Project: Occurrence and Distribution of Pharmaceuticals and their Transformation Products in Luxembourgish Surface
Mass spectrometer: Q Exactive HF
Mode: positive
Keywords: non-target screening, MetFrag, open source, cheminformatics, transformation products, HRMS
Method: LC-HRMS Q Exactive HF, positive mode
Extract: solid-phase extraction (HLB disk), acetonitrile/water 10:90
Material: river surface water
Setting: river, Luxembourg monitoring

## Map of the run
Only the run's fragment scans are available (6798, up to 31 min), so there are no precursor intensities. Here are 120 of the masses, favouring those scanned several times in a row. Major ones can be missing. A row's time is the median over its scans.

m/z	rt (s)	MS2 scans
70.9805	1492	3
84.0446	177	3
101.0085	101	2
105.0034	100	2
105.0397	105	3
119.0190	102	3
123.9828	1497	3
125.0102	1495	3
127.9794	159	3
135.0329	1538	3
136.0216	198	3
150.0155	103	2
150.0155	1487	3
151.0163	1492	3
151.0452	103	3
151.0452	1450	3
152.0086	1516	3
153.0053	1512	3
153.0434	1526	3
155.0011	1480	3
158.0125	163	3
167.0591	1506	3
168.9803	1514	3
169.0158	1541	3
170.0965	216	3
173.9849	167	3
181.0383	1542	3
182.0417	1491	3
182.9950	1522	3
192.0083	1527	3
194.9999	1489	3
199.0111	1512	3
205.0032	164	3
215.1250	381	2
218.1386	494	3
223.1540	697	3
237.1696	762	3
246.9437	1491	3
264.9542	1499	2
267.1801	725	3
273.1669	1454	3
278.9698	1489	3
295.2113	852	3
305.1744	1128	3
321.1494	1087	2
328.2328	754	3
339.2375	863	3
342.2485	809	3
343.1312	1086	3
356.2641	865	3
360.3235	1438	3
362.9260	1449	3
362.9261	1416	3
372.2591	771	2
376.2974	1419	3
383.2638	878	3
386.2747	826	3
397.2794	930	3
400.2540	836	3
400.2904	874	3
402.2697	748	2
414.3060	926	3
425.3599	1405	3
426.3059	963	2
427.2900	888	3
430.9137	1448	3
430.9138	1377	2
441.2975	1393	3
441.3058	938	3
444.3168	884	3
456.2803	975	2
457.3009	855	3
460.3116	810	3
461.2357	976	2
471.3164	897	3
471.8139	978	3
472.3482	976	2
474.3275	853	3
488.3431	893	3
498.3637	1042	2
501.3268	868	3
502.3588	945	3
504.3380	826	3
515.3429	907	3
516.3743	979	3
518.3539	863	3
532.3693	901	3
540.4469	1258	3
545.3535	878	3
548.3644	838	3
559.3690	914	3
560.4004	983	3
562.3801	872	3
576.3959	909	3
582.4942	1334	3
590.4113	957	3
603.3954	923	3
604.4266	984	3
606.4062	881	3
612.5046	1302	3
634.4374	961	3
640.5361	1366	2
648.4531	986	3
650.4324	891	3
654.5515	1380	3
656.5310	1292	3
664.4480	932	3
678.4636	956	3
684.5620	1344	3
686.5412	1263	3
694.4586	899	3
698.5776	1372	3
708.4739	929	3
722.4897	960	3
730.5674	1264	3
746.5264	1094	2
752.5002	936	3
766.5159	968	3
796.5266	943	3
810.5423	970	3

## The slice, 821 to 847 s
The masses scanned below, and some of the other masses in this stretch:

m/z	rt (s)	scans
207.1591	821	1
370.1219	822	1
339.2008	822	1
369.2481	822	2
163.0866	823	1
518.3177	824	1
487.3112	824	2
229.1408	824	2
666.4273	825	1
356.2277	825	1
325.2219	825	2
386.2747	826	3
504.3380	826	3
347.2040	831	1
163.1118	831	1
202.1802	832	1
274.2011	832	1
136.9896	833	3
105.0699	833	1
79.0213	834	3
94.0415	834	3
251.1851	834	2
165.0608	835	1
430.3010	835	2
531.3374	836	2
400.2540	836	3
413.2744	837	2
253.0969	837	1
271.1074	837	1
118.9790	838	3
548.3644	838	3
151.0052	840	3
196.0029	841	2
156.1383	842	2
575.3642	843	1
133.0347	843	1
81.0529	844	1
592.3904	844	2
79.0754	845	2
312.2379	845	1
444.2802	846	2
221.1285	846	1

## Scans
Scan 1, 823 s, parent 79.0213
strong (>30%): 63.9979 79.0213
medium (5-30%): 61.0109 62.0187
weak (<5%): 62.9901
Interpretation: C2H6OS, seen as [M+H]+; assigned to Dimethyl sulfoxide, C[S+](C)[O-].
Ranked candidates for C2H6OS [M+H]+: Dimethyl sulfoxide, C[S+](C)[O-], p=0.90 | something else, p=0.10
Peaks: m/z 61.0109 C2H5S+ | m/z 79.0213 C2H7OS+ (precursor)

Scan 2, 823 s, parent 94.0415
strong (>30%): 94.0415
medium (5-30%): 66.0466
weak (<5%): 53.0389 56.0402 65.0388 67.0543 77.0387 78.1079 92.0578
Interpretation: Precursor loses CO to 66.0466. By mass alone: 65.0388 C5H5+, 53.0389 C4H5+.

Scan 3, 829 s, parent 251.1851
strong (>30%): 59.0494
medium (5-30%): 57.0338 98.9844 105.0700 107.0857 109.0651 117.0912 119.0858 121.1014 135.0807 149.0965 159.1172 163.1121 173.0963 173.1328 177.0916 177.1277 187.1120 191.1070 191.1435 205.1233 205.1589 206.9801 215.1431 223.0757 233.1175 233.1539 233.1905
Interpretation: Ion C12H27O5+, likely [M+H]+ of C12H26O5; structure open. Class: Organooxygen compounds.
Ranked candidates for C12H26O5 [M+H]+: Tetrapropylene glycol, CC(O)COC(C)COC(C)COC(C)CO, p=0.49 | something else, p=0.51
Peaks: m/z 57.0338 C3H5O+ | m/z 59.0494 C3H7O+ | m/z 105.0700 C8H9+ | m/z 107.0857 C8H11+ | m/z 109.0651 C7H9O+ | m/z 117.0912 C6H13O2+ | m/z 119.0858 C9H11+ | m/z 121.1014 C9H13+ | m/z 135.0807 C9H11O+ | m/z 149.0965 C10H13O+ | m/z 163.1121 C11H15O+

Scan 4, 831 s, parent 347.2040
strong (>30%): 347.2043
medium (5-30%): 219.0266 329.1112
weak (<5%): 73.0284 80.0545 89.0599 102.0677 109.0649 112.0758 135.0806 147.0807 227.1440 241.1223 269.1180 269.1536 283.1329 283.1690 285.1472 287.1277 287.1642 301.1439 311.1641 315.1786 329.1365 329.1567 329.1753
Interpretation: Ion formula C15H32NaO7+; adduct and structure open. Another ion of the same compound would help confirm this.

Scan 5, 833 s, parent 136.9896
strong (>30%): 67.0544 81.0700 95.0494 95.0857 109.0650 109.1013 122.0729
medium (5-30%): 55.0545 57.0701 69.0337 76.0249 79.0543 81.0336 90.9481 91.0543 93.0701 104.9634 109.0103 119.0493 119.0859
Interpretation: Precursor loses CH4O to 104.9634.

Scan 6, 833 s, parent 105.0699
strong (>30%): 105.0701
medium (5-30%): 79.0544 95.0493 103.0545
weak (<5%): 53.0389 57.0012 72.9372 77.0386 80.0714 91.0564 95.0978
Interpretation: Ion formula C8H9+; adduct and structure open.

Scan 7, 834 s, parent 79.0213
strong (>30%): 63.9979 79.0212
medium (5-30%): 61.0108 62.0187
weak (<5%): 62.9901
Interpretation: C2H6OS, seen as [M+H]+; assigned to Dimethyl sulfoxide, C[S+](C)[O-].
Ranked candidates for C2H6OS [M+H]+: Dimethyl sulfoxide, C[S+](C)[O-], p=0.90 | something else, p=0.10
Peaks: m/z 61.0108 C2H5S+ | m/z 79.0212 C2H7OS+ (precursor)

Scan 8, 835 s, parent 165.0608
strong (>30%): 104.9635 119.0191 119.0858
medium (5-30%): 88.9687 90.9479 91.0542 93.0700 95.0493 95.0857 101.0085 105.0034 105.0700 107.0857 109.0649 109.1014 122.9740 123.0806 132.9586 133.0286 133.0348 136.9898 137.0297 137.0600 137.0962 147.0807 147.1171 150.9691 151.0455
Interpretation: Reads as magnesium adduct ion (MgC4H13O5+).

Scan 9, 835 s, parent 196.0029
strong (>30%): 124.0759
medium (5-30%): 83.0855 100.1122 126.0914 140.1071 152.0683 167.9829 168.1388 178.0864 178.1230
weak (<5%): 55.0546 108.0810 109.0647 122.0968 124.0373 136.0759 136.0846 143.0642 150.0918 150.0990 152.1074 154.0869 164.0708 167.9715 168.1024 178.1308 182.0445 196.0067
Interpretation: Reads as iron adduct ion (FeC4H12O5+). A better scan would help confirm this.

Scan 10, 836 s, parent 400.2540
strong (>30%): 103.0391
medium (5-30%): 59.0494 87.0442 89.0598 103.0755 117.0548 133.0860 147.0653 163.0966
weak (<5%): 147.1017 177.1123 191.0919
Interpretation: Ion C17H38NO9+, likely [M+NH4]+ of C17H34O9; structure open.
Ranked candidates for C17H34O9 [M+NH4]+: CCOCCOCCOCCOCCOCCOCCOCC(=O)OC, p=0.14 | CCOC(=O)COCCOCCOCCOCCOCCOCCOC, p=0.12 | something else, p=0.74
Peaks: m/z 59.0494 C3H7O+ | m/z 87.0442 C4H7O2+ | m/z 89.0598 C4H9O2+ | m/z 103.0391 C4H7O3+ | m/z 103.0755 C5H11O2+ | m/z 117.0548 C5H9O3+ | m/z 133.0860 C6H13O3+ | m/z 147.0653 C6H11O4+ | m/z 163.0966 C7H15O4+

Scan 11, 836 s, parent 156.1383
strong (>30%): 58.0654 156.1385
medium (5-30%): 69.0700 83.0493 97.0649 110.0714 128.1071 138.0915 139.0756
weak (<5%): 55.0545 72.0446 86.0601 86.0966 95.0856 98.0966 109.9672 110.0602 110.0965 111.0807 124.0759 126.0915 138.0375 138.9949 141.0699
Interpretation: Ion C9H18NO+, likely [M+H]+ of C9H17NO; structure open.
Ranked candidates for C9H17NO [M+H]+: Triacetonamine, CC1(C)CC(=O)CC(C)(C)N1, p=0.34 | something else, p=0.66
Peaks: m/z 58.0654 C3H8N+ | m/z 69.0700 C5H9+ | m/z 83.0493 C5H7O+ | m/z 95.0856 C7H11+ | m/z 97.0649 C6H9O+ | m/z 128.1071 C7H14NO+ | m/z 156.1385 C9H18NO+ (precursor)

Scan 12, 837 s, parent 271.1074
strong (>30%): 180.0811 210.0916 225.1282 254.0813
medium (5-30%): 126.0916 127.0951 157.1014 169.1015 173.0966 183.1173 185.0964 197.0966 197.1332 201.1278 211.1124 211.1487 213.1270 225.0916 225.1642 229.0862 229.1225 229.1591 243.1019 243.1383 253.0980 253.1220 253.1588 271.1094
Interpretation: Ion C15H15N2O3+, likely [M+H]+ of C15H14N2O3; structure open.
Ranked candidates for C15H14N2O3 [M+H]+: 10,11-Dihydro-10,11-dihydroxycarbamazepine, NC(=O)N1c2ccccc2C(O)C(O)c2ccccc21, p=0.37 | something else, p=0.63
Peaks: m/z 157.1014 C12H13+ | m/z 169.1015 C13H13+ | m/z 173.0966 C12H13O+ | m/z 180.0811 C13H10N+ | m/z 183.1173 C14H15+ | m/z 185.0964 C13H13O+ | m/z 197.0966 C14H13O+ | m/z 210.0916 C14H12NO+ | m/z 229.0862 C14H13O3+ | m/z 253.0980 C15H13N2O2+ | m/z 254.0813 C15H12NO3+ | m/z 271.1094 C15H15N2O3+ (precursor)

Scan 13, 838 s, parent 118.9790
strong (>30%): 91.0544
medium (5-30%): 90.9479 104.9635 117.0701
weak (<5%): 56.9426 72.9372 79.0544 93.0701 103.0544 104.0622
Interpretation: Unassigned.

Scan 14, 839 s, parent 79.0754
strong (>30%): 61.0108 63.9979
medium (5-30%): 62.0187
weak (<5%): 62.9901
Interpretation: Best ion formula, uncertain: C3H11O2+. Another ion of the same compound would help confirm this.

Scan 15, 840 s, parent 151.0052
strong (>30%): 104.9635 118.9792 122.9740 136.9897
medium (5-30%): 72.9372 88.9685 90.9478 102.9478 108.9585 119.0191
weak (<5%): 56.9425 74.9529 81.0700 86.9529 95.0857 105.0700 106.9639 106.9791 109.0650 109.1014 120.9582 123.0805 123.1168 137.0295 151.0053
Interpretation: Likely inorganic or metal-containing ion.

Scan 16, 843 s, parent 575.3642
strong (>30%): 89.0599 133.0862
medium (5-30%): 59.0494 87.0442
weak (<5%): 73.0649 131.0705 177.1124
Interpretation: Tentatively OCCOCCOCCOCCOCCOCCCCOCCOCCOCCOCCOCCOCCO or a related isomer (C26H54O13, [M+H]+).
Peaks: m/z 59.0494 C3H7O+ | m/z 87.0442 C4H7O2+ | m/z 89.0599 C4H9O2+ | m/z 133.0862 C6H13O3+

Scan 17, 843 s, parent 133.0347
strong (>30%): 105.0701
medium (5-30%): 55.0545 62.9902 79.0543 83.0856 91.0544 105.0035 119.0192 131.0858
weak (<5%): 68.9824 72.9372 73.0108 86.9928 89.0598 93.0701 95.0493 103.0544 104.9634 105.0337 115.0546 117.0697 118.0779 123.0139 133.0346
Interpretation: Reads as magnesium adduct ion (MgC3H9O4+). A better scan would help confirm this.

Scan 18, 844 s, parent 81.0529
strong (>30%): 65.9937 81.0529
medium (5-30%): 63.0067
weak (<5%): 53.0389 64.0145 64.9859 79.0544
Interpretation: Best ion formula, uncertain: C5H6N+. The selected precursor is its M+1 isotope peak.

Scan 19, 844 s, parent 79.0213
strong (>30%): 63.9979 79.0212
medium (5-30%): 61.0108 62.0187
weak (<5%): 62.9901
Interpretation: C2H6OS, seen as [M+H]+; assigned to Dimethyl sulfoxide, C[S+](C)[O-].
Ranked candidates for C2H6OS [M+H]+: Dimethyl sulfoxide, C[S+](C)[O-], p=0.90 | something else, p=0.10
Peaks: m/z 61.0108 C2H5S+ | m/z 79.0212 C2H7OS+ (precursor)

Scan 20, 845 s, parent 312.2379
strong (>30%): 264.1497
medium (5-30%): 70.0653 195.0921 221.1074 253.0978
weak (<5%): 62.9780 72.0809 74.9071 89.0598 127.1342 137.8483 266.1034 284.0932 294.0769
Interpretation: Best ion formula, uncertain: C14H34NO6+. Another ion of the same compound would help confirm this. Much of the strong signal is not assigned to this ion.

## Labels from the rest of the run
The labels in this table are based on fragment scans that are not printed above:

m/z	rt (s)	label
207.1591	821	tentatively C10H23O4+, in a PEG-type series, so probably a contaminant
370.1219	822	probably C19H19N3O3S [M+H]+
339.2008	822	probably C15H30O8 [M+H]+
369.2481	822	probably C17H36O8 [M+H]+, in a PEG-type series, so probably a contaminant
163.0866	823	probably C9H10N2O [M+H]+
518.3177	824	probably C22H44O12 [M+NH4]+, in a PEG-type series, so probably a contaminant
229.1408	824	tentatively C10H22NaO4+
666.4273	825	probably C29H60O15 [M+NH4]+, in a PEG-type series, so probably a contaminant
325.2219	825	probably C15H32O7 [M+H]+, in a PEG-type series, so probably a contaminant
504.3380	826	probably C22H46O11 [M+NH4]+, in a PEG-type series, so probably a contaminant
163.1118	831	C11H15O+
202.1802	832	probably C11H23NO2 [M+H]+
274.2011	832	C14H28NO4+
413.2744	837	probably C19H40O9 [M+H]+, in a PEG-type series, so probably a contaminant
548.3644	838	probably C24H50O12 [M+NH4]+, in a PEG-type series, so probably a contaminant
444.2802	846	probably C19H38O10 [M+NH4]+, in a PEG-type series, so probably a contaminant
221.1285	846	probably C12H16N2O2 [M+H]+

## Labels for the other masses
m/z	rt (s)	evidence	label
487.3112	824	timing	probably [M+H]+ of the molecule that gives 504.3380 (C22H46O11), in a PEG-type series, so probably a contaminant
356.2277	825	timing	probably [M+NH4]+ of the molecule that gives 339.2008 (C15H30O8)
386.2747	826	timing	probably [M+NH4]+ of the molecule that gives 369.2481 (C17H36O8), in a PEG-type series, so probably a contaminant
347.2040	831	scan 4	probably C15H32NaO7+
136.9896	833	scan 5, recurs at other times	unassigned (perhaps background, or a peak's tail)
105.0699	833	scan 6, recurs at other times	probably C8H9+ (perhaps background, or a peak's tail)
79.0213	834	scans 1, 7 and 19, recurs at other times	Dimethyl sulfoxide, C2H6OS [M+H]+, usually a lab contaminant (perhaps background, or a peak's tail)
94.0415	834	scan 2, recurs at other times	unassigned (perhaps background, or a peak's tail)
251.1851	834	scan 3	probably C12H26O5 [M+H]+, in a PEG-type series, so probably a contaminant
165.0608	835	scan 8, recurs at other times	probably a magnesium adduct ion (perhaps background, or a peak's tail)
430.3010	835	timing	probably [M+NH4]+ of the molecule that gives 413.2744 (C19H40O9), in a PEG-type series, so probably a contaminant
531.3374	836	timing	probably [M+H]+ of the molecule that gives 548.3644 (C24H50O12), in a PEG-type series, so probably a contaminant
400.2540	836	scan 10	probably C17H34O9 [M+NH4]+, in a PEG-type series, so probably a contaminant
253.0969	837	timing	probably [M+H-H2O]+ of the molecule that gives 271.1074 (C15H14N2O3)
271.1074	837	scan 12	probably C15H14N2O3 [M+H]+
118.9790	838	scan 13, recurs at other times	unassigned (perhaps background, or a peak's tail)
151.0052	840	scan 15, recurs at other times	probably an inorganic or metal-containing ion (perhaps background, or a peak's tail)
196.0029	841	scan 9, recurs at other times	probably an iron adduct ion (perhaps background, or a peak's tail)
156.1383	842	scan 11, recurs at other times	probably C9H17NO [M+H]+ (perhaps background, or a peak's tail)
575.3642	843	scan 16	tentatively OCCOCCOCCOCCOCCOCCCCOCCOCCOCCOCCOCCOCCO or an isomer, C26H54O13 [M+H]+, usually a lab contaminant
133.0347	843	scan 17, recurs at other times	probably a magnesium adduct ion (perhaps background, or a peak's tail)
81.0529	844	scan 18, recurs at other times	perhaps an isotope peak of C5H6N+ (perhaps background, or a peak's tail)
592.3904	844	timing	probably [M+NH4]+ of the molecule that gives 575.3642 (tentatively OCCOCCOCCOCCOCCOCCCCOCCOCCOCCOCCOCCOCCO or an isomer), usually a lab contaminant
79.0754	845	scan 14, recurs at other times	tentatively C3H11O2+ (perhaps background, or a peak's tail)
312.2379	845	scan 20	tentatively C14H34NO6+ (the spectrum may be mixed), in a PEG-type series, so probably a contaminant

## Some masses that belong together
- At 822 s, 2 masses probably come from one molecule, C15H30O8: 339.2008 [M+H]+ and 356.2277 [M+NH4]+.
- At 822 s, 2 masses probably come from one molecule, C17H36O8, in a PEG-type series, so probably a contaminant: 369.2481 [M+H]+ and 386.2747 [M+NH4]+.
- At 826 s, 2 masses probably come from one molecule, C22H46O11, in a PEG-type series, so probably a contaminant: 504.3380 [M+NH4]+ and 487.3112 [M+H]+.
- At 837 s, 2 masses probably come from one molecule, C19H40O9, in a PEG-type series, so probably a contaminant: 413.2744 [M+H]+ and 430.3010 [M+NH4]+.
- At 837 s, 2 masses probably come from one molecule, C15H14N2O3: 271.1074 [M+H]+ and 253.0969 [M+H-H2O]+.
- At 838 s, 2 masses probably come from one molecule, C24H50O12, in a PEG-type series, so probably a contaminant: 548.3644 [M+NH4]+ and 531.3374 [M+H]+.
- At 843 s, 2 masses probably come from one molecule, tentatively OCCOCCOCCOCCOCCOCCCCOCCOCCOCCOCCOCCOCCO or an isomer (C26H54O13), usually a lab contaminant: 575.3642 [M+H]+ and 592.3904 [M+NH4]+.